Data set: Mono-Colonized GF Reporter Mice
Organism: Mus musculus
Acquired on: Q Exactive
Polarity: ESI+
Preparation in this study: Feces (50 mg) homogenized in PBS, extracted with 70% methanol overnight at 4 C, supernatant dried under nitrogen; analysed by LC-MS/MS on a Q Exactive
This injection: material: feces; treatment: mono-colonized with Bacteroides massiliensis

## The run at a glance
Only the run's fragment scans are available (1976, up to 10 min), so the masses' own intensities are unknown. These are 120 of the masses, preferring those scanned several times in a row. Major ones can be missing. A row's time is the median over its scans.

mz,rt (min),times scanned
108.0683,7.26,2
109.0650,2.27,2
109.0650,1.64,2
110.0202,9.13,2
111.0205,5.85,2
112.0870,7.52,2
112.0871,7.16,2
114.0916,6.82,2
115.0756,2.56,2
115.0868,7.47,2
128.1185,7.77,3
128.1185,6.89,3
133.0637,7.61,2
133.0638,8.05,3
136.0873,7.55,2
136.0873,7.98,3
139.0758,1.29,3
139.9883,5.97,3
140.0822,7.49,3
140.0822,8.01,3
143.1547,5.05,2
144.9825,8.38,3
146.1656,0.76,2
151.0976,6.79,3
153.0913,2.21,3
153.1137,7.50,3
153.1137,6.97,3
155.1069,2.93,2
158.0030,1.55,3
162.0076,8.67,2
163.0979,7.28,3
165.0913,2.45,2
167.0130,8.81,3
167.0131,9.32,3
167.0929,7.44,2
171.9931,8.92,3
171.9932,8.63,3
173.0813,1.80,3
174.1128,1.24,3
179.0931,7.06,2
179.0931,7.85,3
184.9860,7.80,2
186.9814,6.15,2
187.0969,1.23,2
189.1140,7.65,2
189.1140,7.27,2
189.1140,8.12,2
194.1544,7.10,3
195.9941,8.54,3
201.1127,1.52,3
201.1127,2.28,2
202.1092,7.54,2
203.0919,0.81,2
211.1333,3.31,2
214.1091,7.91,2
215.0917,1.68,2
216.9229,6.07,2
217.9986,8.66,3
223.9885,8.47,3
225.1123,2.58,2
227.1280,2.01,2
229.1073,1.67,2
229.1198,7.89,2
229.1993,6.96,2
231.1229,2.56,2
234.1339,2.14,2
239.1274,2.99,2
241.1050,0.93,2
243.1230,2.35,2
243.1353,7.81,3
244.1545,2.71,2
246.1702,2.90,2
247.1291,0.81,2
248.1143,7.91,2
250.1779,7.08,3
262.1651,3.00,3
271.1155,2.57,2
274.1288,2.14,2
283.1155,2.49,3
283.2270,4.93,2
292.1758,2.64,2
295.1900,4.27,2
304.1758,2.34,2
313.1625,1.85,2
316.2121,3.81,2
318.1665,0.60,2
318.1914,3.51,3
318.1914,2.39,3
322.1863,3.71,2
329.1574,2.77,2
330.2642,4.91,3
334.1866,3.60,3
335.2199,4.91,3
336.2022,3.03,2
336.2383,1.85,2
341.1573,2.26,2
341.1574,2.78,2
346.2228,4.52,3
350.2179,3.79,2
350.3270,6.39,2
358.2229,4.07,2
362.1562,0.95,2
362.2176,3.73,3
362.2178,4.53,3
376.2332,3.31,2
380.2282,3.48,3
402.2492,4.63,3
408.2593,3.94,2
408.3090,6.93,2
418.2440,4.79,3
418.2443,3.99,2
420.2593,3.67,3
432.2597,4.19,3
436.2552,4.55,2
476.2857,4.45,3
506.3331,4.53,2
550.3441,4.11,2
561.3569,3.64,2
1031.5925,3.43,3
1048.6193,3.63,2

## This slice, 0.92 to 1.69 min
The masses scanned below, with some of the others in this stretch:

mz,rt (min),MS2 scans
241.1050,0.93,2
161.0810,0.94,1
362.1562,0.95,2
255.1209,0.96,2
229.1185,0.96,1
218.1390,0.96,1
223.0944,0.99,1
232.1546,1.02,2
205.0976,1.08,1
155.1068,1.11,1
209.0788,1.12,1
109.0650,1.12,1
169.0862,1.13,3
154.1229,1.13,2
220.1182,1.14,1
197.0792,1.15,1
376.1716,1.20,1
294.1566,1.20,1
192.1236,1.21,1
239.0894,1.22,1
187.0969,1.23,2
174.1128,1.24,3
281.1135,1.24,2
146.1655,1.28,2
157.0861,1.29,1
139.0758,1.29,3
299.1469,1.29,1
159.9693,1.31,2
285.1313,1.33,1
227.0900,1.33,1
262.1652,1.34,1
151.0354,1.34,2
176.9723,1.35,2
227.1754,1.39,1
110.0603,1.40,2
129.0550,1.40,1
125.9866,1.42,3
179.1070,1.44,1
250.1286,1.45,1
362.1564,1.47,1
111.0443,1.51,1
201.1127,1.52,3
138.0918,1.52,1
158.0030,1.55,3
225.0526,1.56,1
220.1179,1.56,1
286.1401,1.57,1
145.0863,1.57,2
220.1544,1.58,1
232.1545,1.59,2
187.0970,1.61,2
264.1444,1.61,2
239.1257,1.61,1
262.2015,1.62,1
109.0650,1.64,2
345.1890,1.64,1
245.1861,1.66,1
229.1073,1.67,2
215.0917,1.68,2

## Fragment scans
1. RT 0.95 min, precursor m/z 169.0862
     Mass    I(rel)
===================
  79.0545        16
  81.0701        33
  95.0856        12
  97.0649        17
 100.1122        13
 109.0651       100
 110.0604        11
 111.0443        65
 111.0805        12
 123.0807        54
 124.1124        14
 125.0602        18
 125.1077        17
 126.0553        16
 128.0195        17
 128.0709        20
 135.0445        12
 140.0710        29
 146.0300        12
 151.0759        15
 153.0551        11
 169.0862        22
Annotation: C9H13O3+; most likely C9H12O3 as [M+H]+. No structure assigned.
Candidates for C9H12O3 [M+H]+, with the chance of each: 3-methyl-2-(3-oxobutyl)-2H-furan-5-one, CC(=O)CCC1OC(=O)C=C1C, p=9%; 3,5-dimethyl-5-(2-oxopropyl)furan-2-one, CC(=O)CC1(C)C=C(C)C(=O)O1, p=5%; CC(=O)CCC1=C(C)COC1=O (in silico), p=4%; something else, p=82%
Peak formulas, by exact mass: 79.0545 C6H7+ loss of C3H6O3; 81.0701 C6H9+ loss of C3H4O3; 95.0856 C7H11+ loss of C2H2O3; 97.0649 C6H9O+ loss of C3H4O2; 109.0651 C7H9O+ loss of C2H4O2; 111.0443 C6H7O2+ loss of C3H6O; 111.0805 C7H11O+ loss of C2H2O2; 125.0602 C7H9O2+ loss of C2H4O; 135.0445 C8H7O2+; 151.0759 C9H11O2+ loss of H2O; 153.0551 C8H9O3+ loss of CH4; 169.0862 precursor

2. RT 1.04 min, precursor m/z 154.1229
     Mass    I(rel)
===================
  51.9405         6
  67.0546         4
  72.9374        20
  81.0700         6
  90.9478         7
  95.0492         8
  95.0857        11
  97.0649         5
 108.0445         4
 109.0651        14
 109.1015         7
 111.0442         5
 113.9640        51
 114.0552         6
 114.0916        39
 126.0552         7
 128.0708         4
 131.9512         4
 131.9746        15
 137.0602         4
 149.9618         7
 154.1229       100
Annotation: Ion formula C9H16NO+; adduct and structure open. A better scan would help confirm this.

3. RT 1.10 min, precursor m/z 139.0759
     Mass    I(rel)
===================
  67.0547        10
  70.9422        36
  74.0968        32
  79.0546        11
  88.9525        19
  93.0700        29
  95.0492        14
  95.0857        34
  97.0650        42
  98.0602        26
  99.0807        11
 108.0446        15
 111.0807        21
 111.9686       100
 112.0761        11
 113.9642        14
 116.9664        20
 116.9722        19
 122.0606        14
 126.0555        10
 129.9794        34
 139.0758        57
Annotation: Ion formula probably C8H11O2+. A better scan would help confirm this.

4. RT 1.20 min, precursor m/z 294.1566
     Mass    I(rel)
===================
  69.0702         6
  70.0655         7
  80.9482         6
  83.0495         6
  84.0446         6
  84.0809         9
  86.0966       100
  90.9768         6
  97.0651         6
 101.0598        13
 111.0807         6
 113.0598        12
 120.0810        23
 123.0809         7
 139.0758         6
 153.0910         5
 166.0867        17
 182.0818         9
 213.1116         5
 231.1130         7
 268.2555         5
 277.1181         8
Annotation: Fragments with one fitting formula: 120.0810 C8H10N+, 113.0598 C6H9O2+, 111.0807 C7H11O+, 101.0598 C5H9O2+, 97.0651 C6H9O+, 86.0966 C5H12N+, 84.0809 C5H10N+, 84.0446 C4H6NO+, 83.0495 C5H7O+, 70.0655 C4H8N+, 69.0702 C5H9+. Possible markers: 120.0810 (phenylalanine immonium), 86.0966 (leucine or isoleucine immonium). No formula scored well. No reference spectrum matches.

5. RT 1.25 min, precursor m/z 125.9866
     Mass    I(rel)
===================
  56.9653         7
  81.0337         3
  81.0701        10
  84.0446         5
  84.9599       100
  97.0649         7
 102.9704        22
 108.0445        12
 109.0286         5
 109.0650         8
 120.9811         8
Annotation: Likely calcium adduct ion: CaC3H4NO2+.

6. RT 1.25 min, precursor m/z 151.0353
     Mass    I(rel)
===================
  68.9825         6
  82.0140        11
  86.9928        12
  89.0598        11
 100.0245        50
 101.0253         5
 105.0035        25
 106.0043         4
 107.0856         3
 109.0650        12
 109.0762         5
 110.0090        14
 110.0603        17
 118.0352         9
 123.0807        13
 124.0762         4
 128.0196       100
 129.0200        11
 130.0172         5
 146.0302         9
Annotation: Likely magnesium adduct ion: MgC5H7N2O2+.

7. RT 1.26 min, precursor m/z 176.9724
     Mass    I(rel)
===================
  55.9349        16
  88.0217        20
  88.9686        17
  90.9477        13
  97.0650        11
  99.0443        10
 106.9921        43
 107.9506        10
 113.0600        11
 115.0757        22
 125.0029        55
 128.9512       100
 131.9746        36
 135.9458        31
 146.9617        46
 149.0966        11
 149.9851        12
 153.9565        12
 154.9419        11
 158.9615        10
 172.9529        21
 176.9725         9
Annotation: Likely inorganic or metal-containing ion.

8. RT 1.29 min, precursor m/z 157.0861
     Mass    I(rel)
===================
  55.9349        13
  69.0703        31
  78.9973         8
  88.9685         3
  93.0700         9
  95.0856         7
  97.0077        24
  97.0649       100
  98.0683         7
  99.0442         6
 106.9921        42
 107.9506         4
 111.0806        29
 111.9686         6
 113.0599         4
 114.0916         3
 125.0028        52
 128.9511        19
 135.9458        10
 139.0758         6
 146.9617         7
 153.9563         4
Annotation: C8H13O3+; most likely C8H12O3 as [M+H]+. No structure assigned.
Peak formulas, by exact mass: 69.0703 C5H9+ loss of C3H4O3; 93.0700 C7H9+ loss of CH2O2 + H2O; 95.0856 C7H11+ loss of CH2O3; 97.0649 C6H9O+ loss of C2H4O2; 99.0442 C5H7O2+ loss of C3H6O; 111.0806 C7H11O+ loss of CH2O2; 113.0599 C6H9O2+ loss of C2H4O; 139.0758 C8H11O2+ loss of H2O

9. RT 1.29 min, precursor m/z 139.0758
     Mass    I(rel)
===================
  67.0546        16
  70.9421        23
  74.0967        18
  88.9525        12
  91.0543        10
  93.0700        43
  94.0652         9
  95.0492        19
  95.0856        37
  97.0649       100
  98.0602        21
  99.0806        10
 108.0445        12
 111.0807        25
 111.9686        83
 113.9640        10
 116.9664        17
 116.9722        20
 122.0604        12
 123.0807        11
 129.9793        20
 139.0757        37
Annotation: Appears at about the same time as scan 8, and together they fit one molecule, C8H12O3, as [M+H]+ there and [M+H-H2O]+ here. That would make the ion C8H11O2+.

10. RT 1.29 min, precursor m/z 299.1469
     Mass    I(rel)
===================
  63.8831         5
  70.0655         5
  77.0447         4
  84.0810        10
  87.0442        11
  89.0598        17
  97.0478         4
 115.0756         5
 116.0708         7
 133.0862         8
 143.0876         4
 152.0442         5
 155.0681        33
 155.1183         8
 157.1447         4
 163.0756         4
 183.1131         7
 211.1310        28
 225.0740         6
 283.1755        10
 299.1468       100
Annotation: Fragments with one fitting formula: 157.1447 C7H17N4+, 155.1183 C8H15N2O+, 133.0862 C6H13O3+, 116.0708 C5H10NO2+, 115.0756 C6H11O2+, 89.0598 C4H9O2+, 87.0442 C4H7O2+, 84.0810 C5H10N+, 70.0655 C4H8N+. Possible markers: 133.0862 (polyethylene glycol unit), 89.0598 (polyethylene glycol unit), 84.0810 (lysine or pipecolate immonium). Tentative formulas, best first: C11H19N6O4+ 0.18. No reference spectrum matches.

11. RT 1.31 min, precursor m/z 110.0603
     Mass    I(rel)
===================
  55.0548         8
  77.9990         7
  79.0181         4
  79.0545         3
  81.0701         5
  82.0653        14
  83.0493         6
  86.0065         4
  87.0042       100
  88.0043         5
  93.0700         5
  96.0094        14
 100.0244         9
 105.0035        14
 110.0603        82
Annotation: Ion formula probably C6H8NO+. A better scan would help confirm this. Some main peaks are unassigned, so the spectrum may be mixed.

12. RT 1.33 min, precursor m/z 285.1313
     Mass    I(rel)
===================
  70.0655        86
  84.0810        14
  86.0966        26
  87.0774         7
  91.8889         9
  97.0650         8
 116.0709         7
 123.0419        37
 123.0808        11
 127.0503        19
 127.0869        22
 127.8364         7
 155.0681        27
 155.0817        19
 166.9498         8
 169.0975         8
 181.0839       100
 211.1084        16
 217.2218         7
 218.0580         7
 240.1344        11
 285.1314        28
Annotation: Fragments with one fitting formula: 169.0975 C8H13N2O2+, 155.0817 C7H11N2O2+, 127.0869 C6H11N2O+, 127.0503 C5H7N2O2+, 116.0709 C5H10NO2+, 97.0650 C6H9O+, 86.0966 C5H12N+, 84.0810 C5H10N+, 70.0655 C4H8N+. Possible markers: 86.0966 (leucine or isoleucine immonium), 70.0655 (proline immonium). No formula scored well. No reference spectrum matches.

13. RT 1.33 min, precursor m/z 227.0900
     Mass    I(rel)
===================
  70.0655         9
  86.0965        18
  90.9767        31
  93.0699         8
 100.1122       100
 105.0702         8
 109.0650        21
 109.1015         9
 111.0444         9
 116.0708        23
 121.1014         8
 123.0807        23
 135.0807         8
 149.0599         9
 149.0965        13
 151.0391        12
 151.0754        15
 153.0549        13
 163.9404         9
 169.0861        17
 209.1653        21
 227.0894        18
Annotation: Fragments with one fitting formula: 153.0549 C8H9O3+, 149.0965 C10H13O+, 135.0807 C9H11O+, 116.0708 C5H10NO2+, 111.0444 C6H7O2+, 109.1015 C8H13+, 109.0650 C7H9O+, 105.0702 C8H9+, 93.0699 C7H9+, 70.0655 C4H8N+. No formula scored well. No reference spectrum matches.

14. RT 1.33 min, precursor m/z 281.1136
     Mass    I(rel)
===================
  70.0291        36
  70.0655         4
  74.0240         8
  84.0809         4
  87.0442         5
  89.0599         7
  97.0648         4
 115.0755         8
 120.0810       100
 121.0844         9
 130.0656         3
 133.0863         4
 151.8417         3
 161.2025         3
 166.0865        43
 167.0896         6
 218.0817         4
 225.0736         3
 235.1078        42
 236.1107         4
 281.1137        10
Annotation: [M+H]+ of C13H16N2O5; best candidate, uncertain: beta-aspartyl-phenylalanine, NC(CC(=O)NC(Cc1ccccc1)C(=O)O)C(=O)O.
Candidates for C13H16N2O5 [M+H]+, with the chance of each: beta-aspartyl-phenylalanine, NC(CC(=O)NC(Cc1ccccc1)C(=O)O)C(=O)O, p=61%; Asp-Phe, NC(CC(=O)O)C(=O)NC(Cc1ccccc1)C(=O)O, p=5%; something else, p=34%
Peak formulas, by exact mass: 70.0291 C3H4NO+; 70.0655 C4H8N+; 74.0240 C2H4NO2+; 87.0442 C4H7O2+; 89.0599 C4H9O2+; 97.0648 C6H9O+; 115.0755 C6H11O2+; 120.0810 C8H10N+; 133.0863 C6H13O3+; 166.0865 C9H12NO2+; 218.0817 C12H12NO3+ loss of CH5NO2; 235.1078 C12H15N2O3+ loss of CH2O2; 281.1137 precursor

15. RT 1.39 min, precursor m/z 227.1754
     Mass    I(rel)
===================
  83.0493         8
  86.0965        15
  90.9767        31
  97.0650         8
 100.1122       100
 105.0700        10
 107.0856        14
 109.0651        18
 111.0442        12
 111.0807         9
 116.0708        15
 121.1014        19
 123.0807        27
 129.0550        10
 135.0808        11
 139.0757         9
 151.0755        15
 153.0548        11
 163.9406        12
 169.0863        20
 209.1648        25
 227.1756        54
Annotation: Ion formula probably C12H23N2O2+.
Peak formulas, by exact mass: 83.0493 C5H7O+; 86.0965 C5H12N+; 97.0650 C6H9O+; 100.1122 C6H14N+; 105.0700 C8H9+; 107.0856 C8H11+; 109.0651 C7H9O+; 111.0442 C6H7O2+; 111.0807 C7H11O+; 116.0708 C5H10NO2+; 135.0808 C9H11O+; 139.0757 C8H11O2+ loss of C4H12N2; 209.1648 C12H21N2O+ loss of H2O; 227.1756 precursor

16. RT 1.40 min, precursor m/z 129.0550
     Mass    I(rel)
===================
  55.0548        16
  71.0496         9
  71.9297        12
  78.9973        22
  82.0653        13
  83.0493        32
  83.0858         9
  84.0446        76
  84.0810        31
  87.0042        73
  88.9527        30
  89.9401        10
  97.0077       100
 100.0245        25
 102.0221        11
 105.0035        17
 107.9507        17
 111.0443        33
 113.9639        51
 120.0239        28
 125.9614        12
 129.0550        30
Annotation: Losses from the precursor: H2O to 111.0443, CH2O2 to 83.0493, C2H2O3 to 55.0548. Fragments with one fitting formula: 111.0443 C6H7O2+, 84.0446 C4H6NO+, 83.0493 C5H7O+, 71.0496 C4H7O+, 55.0548 C4H7+. Possible markers: 84.0446 (glutamate or glutamine fragment). No formula scored well. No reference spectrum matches.

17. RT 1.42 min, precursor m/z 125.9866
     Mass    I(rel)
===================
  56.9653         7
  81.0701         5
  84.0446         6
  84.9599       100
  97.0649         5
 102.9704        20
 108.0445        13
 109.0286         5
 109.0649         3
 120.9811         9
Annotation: Likely calcium adduct ion: CaC3H4NO2+.

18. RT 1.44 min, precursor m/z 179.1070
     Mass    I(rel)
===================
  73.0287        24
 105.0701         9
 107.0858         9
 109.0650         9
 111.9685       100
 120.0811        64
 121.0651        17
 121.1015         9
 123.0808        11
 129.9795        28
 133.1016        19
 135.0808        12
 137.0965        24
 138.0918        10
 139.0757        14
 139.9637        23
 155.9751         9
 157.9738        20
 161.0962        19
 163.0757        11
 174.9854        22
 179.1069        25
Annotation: Losses from the precursor: H2O to 161.0962, C2H2O to 137.0965, CH2O2 to 133.1016. Fragments with one fitting formula: 138.0918 C8H12NO+, 137.0965 C9H13O+, 135.0808 C9H11O+, 133.1016 C10H13+, 121.0651 C8H9O+, 120.0811 C8H10N+, 109.0650 C7H9O+, 107.0858 C8H11+, 105.0701 C8H9+, 73.0287 C3H5O2+. Possible markers: 120.0811 (phenylalanine immonium). No formula scored well. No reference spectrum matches.

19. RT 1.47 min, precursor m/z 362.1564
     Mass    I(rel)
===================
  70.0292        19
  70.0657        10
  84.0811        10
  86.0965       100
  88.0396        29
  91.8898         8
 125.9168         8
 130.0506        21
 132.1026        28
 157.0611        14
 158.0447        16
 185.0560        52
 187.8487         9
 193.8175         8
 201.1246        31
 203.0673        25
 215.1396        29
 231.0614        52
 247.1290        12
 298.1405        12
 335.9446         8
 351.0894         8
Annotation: C14H24N3O8+; most likely C14H23N3O8 as [M+H]+. No structure assigned. Class: Polypeptides.
Candidates for C14H23N3O8 [M+H]+, with the chance of each: Asp-Asp-Ile, CCC(C)C(NC(=O)C(CC(=O)O)NC(=O)C(N)CC(=O)O)C(=O)O, p=15%; Asp-Asp-Leu, CC(C)CC(NC(=O)C(CC(=O)O)NC(=O)C(N)CC(=O)O)C(=O)O, p=14%; something else, p=71%
Peak formulas, by exact mass: 70.0292 C3H4NO+; 70.0657 C4H8N+; 84.0811 C5H10N+; 86.0965 C5H12N+; 88.0396 C3H6NO2+; 130.0506 C5H8NO3+; 132.1026 C6H14NO2+; 157.0611 C6H9N2O3+; 158.0447 C6H8NO4+; 185.0560 C7H9N2O4+; 201.1246 C9H17N2O3+; 203.0673 C7H11N2O5+; 215.1396 C10H19N2O3+; 231.0614 C8H11N2O6+; 247.1290 C10H19N2O5+; 298.1405 C13H20N3O5+ loss of CH2O2 + H2O

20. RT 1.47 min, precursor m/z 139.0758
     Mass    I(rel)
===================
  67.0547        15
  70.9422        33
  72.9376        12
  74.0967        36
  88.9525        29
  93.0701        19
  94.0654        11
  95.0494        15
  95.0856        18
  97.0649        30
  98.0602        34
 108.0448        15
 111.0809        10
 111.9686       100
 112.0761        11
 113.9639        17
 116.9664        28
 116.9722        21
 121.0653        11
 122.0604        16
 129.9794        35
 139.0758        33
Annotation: Elutes with scan 8, and the two masses fit one molecule, C8H12O3, as [M+H]+ there and [M+H-H2O]+ here. That would make the ion C8H11O2+.

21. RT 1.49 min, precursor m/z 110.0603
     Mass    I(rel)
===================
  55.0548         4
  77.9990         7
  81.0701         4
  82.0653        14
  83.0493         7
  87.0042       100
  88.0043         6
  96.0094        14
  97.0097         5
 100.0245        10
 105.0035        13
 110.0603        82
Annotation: Ion formula probably C6H8NO+. A better scan would help confirm this. Some main peaks are unassigned, so the spectrum may be mixed.

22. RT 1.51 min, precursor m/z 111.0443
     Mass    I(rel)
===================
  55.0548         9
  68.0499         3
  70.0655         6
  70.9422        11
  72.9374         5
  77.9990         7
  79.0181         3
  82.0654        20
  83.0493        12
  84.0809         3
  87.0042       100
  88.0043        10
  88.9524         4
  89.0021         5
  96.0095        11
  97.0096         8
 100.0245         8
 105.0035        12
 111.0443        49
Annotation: C6H7O2+; most likely C6H6O2 as [M+H]+. No structure assigned.

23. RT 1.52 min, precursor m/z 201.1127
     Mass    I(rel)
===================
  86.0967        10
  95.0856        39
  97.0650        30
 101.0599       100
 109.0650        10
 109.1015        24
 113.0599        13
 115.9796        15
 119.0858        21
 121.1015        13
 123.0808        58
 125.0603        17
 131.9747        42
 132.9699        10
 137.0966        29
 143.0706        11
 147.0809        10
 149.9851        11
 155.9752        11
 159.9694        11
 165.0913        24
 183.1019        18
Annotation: The ion at 101.0599 would be the monomer if this is a proton-bound dimer. Losses from the precursor: H2O to 183.1019, 2 H2O to 165.0913, 3 H2O to 147.0809, CH2O2 + H2O to 137.0966. Fragments with one fitting formula: 143.0706 C7H11O3+, 137.0966 C9H13O+, 125.0603 C7H9O2+, 113.0599 C6H9O2+, 109.1015 C8H13+, 109.0650 C7H9O+, 101.0599 C5H9O2+, 97.0650 C6H9O+, 95.0856 C7H11+. No formula scored well. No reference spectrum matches.

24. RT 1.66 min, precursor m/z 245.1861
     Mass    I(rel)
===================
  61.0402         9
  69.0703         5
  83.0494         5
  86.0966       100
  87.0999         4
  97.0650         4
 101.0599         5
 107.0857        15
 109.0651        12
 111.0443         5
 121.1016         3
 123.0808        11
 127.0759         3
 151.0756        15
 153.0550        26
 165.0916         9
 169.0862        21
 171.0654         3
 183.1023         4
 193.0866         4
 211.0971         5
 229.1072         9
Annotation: C12H25N2O3+; most likely C12H24N2O3 as [M+H]+. No structure assigned. Class: Carboxylic acids and derivatives.
Candidates for C12H24N2O3 [M+H]+, with the chance of each: Leucylleucine, CC(C)CC(N)C(=O)NC(CC(C)C)C(=O)O, p=7%; H-Leu-Ile-OH, CCC(C)C(NC(=O)C(N)CC(C)C)C(=O)O, p=5%; something else, p=88%
Peak formulas, by exact mass: 69.0703 C5H9+; 83.0494 C5H7O+; 86.0966 C5H12N+; 97.0650 C6H9O+; 101.0599 C5H9O2+; 107.0857 C8H11+; 109.0651 C7H9O+; 111.0443 C6H7O2+

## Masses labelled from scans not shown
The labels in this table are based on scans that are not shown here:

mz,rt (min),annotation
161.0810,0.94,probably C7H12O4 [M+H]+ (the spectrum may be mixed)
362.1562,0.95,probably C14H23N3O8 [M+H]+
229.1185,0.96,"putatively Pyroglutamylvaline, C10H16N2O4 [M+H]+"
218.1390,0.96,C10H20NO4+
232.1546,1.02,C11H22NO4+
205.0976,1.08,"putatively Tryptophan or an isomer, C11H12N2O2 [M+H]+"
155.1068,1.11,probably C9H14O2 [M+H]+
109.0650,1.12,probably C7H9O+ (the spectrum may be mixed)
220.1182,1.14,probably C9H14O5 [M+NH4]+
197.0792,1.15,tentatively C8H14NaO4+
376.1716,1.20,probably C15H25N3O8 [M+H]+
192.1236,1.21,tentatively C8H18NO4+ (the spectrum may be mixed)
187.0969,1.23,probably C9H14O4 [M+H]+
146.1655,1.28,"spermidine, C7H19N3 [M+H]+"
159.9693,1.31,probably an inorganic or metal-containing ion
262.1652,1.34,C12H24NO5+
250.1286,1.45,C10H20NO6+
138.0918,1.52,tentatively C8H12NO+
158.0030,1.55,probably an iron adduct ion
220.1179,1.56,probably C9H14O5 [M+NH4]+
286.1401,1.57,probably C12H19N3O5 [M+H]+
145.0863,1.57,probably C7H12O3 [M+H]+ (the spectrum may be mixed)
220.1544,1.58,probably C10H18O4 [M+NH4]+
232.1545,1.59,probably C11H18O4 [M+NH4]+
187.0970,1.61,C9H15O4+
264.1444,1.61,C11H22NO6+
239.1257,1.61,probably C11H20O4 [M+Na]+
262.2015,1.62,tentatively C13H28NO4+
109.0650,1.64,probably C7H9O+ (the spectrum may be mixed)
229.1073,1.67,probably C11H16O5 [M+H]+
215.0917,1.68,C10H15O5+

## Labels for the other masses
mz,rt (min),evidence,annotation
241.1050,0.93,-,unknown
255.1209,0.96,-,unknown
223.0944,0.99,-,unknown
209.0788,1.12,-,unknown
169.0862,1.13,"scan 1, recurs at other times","probably C9H12O3 [M+H]+ (perhaps background, or a peak's tail)"
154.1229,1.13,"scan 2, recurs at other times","probably C9H16NO+ (perhaps background, or a peak's tail)"
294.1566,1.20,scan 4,unknown
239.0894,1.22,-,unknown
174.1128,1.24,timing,probably [M+NH4]+ of the molecule that gives 157.0861 (C8H12O3)
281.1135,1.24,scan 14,"tentatively beta-aspartyl-phenylalanine, C13H16N2O5 [M+H]+"
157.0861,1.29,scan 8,probably C8H12O3 [M+H]+
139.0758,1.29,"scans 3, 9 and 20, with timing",probably [M+H-H2O]+ of the molecule that gives 157.0861 (C8H12O3)
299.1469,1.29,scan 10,unknown
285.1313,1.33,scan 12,unknown
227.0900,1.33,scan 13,unknown
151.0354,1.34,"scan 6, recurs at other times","probably a magnesium adduct ion (perhaps background, or a peak's tail)"
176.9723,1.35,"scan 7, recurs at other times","probably an inorganic or metal-containing ion (perhaps background, or a peak's tail)"
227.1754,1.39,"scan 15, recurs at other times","tentatively C12H23N2O2+ (perhaps background, or a peak's tail)"
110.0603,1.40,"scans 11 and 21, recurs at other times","tentatively C6H8NO+ (the spectrum may be mixed) (perhaps background, or a peak's tail)"
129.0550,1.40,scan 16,unknown
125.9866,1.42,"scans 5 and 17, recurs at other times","probably a calcium adduct ion (perhaps background, or a peak's tail)"
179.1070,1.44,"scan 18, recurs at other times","unknown (perhaps background, or a peak's tail)"
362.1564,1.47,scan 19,probably C14H23N3O8 [M+H]+
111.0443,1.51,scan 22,probably C6H6O2 [M+H]+
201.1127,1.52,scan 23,unknown
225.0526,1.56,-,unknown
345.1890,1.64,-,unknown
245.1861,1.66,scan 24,probably C12H24N2O3 [M+H]+

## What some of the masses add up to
- At 1.29 min, 3 masses probably come from one molecule, C8H12O3: 157.0861 [M+H]+, 174.1128 [M+NH4]+ and 139.0758 [M+H-H2O]+.